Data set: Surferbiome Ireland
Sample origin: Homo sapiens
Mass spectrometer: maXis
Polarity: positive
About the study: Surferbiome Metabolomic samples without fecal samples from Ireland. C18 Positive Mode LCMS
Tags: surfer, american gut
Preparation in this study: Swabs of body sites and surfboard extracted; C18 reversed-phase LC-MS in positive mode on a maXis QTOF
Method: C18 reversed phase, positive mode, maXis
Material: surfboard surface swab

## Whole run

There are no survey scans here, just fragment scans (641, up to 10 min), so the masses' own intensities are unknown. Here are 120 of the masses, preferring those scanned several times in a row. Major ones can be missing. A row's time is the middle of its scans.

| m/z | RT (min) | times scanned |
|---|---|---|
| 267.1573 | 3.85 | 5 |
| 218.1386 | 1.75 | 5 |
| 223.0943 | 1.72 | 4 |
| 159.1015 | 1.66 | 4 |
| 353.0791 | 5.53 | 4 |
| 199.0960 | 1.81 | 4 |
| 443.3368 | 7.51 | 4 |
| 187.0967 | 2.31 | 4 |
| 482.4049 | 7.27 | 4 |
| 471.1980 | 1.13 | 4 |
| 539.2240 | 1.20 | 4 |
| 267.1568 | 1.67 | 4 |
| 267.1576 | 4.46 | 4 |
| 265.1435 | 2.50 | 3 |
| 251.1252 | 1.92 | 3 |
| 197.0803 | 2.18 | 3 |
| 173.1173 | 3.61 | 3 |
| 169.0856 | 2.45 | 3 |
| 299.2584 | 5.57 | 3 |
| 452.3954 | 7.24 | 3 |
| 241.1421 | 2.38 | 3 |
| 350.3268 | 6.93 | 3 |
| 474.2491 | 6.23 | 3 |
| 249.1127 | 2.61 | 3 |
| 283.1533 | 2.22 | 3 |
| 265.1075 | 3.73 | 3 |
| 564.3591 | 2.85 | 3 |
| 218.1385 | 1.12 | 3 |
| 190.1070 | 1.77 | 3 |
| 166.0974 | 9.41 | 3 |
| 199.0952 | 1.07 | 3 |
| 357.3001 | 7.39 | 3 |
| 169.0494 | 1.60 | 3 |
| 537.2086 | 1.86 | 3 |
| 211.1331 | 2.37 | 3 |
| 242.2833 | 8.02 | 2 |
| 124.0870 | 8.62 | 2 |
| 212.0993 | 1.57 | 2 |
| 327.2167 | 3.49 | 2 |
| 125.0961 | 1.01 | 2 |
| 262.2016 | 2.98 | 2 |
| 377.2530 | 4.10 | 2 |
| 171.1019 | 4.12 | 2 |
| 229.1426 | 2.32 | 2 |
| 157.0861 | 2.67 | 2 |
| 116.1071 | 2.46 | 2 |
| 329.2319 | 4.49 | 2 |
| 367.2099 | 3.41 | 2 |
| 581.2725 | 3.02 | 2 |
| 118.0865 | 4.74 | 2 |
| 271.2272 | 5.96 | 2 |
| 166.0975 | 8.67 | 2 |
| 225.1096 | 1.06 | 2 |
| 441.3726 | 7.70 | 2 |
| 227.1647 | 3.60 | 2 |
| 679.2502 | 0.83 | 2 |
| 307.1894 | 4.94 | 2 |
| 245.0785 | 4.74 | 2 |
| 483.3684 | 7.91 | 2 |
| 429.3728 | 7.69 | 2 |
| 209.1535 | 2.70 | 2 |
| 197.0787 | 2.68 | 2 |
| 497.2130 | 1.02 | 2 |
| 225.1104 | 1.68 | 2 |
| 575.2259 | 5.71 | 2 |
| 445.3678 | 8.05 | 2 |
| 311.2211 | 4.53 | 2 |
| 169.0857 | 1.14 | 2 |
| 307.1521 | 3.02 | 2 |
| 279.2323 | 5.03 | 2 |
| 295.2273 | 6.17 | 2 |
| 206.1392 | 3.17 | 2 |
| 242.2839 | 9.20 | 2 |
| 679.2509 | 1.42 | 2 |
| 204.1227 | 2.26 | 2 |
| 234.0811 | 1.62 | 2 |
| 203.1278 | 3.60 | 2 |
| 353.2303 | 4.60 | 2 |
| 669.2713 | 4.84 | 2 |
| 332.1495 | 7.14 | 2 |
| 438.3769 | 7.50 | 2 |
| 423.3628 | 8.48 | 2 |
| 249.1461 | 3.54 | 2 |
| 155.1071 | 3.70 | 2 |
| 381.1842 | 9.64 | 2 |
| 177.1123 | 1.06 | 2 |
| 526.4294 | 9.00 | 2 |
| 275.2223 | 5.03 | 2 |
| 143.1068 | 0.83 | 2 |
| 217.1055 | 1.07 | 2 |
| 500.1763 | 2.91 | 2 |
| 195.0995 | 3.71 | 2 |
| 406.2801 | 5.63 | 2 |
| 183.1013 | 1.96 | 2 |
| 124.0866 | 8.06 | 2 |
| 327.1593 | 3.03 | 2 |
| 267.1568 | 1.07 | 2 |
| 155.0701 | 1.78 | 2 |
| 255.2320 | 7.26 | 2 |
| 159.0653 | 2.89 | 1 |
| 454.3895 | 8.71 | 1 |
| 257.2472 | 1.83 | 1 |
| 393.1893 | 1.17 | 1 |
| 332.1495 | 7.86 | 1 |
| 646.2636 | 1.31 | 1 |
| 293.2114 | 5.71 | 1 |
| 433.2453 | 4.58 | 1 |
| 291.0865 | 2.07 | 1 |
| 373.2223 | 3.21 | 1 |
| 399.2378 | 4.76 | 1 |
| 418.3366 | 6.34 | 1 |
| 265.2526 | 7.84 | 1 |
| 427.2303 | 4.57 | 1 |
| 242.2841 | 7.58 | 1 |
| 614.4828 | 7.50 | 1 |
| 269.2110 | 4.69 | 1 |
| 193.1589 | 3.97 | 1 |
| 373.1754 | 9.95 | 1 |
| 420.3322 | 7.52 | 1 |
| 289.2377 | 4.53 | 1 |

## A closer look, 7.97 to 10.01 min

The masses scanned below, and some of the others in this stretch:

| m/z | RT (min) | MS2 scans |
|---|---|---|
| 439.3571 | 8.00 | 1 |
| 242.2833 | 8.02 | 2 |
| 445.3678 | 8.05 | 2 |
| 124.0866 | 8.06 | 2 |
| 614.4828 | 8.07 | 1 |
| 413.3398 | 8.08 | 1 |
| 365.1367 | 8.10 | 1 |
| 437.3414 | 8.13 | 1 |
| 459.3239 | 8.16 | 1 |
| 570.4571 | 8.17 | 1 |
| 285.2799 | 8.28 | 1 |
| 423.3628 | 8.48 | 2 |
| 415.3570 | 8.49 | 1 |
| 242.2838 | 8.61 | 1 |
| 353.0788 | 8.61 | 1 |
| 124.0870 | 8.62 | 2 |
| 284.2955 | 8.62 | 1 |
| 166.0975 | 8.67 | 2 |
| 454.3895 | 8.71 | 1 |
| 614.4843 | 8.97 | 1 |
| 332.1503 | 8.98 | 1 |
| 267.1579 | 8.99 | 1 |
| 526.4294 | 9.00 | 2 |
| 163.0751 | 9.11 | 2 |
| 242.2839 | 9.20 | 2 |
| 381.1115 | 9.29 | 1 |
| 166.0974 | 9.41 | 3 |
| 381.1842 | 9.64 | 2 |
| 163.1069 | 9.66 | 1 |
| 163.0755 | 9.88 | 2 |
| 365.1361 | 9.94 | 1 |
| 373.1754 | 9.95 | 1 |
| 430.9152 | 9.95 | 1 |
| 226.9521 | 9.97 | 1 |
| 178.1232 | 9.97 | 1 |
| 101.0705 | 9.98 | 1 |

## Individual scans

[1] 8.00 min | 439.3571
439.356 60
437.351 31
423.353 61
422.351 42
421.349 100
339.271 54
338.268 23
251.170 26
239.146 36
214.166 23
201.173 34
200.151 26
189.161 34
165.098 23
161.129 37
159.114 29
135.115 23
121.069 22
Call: Ion formula C30H47O2+; adduct and structure open. Much of the strong signal is not assigned to this ion.

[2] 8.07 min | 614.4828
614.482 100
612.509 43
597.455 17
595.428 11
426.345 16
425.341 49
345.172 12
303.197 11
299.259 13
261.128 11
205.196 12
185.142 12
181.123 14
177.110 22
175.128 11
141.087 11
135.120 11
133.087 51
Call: Losses from the precursor: NH3 to 597.455. Formula: undetermined. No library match.

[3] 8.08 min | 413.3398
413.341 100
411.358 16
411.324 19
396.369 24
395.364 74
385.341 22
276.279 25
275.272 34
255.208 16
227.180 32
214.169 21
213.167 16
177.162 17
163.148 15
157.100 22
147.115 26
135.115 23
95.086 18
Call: Tentative composition C28H45O2+. A better scan would help confirm this.

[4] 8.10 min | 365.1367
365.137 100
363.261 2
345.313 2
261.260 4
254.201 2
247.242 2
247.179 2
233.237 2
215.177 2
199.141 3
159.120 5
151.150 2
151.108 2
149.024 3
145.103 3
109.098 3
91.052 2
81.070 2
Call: Ion formula C20H22NaO5+; adduct and structure open. This ion alone may not settle the call.

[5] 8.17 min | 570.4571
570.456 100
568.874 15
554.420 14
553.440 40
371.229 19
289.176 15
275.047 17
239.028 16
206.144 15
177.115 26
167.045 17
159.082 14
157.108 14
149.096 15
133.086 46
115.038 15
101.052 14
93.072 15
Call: Low-mass fragments fit 157.108 C6H13N4O+, 133.086 C6H13O3+. Commonly read as 133.086 (polyethylene glycol unit), though other structures fit. Formula: undetermined. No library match.

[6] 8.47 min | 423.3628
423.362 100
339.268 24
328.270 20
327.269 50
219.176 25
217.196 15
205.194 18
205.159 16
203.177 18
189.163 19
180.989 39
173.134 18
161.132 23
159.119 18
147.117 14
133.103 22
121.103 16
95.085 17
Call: Likely formula C30H46O ([M+H]+, ion C30H47O+).

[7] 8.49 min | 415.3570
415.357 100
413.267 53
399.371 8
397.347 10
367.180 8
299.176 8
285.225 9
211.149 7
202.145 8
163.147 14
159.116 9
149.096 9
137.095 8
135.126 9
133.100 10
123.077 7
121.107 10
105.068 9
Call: Losses from the precursor: H2O to 397.347. Assigned product ions: 397.347 C28H45O+, 149.096 C10H13O+. Tentative composition C28H47O2+.

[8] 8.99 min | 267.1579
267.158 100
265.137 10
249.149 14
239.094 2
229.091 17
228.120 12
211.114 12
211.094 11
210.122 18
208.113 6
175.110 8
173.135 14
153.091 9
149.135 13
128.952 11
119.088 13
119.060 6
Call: Losses from the precursor: C4H8 to 211.094. Tentative composition C13H24NaO4+. A better scan would help confirm this.

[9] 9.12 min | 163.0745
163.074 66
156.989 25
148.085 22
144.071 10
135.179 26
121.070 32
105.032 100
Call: Tentative composition C10H11O2+. A better scan would help confirm this.

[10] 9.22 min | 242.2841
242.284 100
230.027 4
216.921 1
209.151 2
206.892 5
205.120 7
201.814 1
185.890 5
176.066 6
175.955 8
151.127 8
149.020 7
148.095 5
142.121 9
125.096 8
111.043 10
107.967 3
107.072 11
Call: Tentative composition C16H36N+.

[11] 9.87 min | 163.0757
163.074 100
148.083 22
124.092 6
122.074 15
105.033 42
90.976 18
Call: Likely formula C10H10O2 ([M+H]+, ion C10H11O2+).
Possible structures for C10H10O2 [M+H]+ (probability): 3-methyl-2,4-benzodioxepine, CC1OC=c2ccccc2=CO1, p=18% | Benzoylacetone, CC(=O)CC(=O)c1ccccc1, p=16% | Allyl benzoate, C=CCOC(=O)c1ccccc1, p=15% | not listed, p=51%

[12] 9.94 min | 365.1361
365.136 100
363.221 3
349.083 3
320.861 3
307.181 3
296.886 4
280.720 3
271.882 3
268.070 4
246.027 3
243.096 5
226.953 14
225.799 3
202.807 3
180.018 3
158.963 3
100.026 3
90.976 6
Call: Tentative composition C20H22NaO5+. This ion alone may not settle the call.

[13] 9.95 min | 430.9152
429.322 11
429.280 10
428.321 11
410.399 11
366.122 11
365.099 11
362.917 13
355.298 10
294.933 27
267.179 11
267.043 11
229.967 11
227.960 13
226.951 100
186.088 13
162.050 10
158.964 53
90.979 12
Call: Reads as salt cluster ion. A better scan would help confirm this.

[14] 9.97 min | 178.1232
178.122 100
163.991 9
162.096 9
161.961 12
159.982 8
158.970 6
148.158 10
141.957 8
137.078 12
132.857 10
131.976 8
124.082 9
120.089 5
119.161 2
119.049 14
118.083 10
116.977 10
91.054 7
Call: Losses from the precursor: C3H9N to 119.049. Fragment formulas: 119.049 C8H7O+, 91.054 C7H7+. Tentative composition C11H16NO+.

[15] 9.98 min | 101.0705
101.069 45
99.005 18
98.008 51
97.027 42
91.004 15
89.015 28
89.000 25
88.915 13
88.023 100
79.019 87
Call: Tentative composition C4H9N2O+. A better scan would help confirm this. Much of the strong signal is not assigned to this ion.

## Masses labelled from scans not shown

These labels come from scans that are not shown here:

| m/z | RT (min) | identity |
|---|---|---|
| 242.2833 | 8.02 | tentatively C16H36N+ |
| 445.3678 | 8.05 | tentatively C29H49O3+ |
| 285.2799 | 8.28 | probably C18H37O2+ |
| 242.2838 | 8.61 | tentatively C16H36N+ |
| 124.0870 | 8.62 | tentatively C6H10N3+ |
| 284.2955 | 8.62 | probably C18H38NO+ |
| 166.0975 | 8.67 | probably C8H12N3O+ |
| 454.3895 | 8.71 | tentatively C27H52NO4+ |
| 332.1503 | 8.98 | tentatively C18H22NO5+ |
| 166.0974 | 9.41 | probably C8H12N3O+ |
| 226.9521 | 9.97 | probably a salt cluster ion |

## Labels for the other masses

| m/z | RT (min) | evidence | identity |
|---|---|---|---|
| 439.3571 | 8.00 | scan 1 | probably C30H47O2+ (the spectrum may be mixed) |
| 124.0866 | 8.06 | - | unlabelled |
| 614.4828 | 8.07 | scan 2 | unlabelled |
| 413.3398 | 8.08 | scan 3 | tentatively C28H45O2+ |
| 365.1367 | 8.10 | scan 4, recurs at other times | probably C20H22NaO5+ (perhaps background, or a peak's tail) |
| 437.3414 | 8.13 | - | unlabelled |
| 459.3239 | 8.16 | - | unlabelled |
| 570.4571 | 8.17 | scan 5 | unlabelled |
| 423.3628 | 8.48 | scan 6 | probably C30H46O [M+H]+ |
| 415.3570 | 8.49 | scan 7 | tentatively C28H47O2+ |
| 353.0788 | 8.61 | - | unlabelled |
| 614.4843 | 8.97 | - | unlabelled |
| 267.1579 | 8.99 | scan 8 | tentatively C13H24NaO4+ |
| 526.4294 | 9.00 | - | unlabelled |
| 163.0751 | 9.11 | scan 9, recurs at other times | tentatively C10H11O2+ (perhaps background, or a peak's tail) |
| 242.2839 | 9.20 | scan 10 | tentatively C16H36N+ |
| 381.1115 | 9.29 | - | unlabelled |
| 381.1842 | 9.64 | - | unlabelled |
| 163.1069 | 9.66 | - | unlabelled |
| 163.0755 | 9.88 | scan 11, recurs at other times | probably C10H10O2 [M+H]+ (perhaps background, or a peak's tail) |
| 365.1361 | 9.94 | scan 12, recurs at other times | tentatively C20H22NaO5+ (perhaps background, or a peak's tail) |
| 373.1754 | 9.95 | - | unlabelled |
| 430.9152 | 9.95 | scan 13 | probably a salt cluster ion |
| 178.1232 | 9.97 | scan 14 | tentatively C11H16NO+ |
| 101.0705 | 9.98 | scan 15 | tentatively C4H9N2O+ (the spectrum may be mixed) |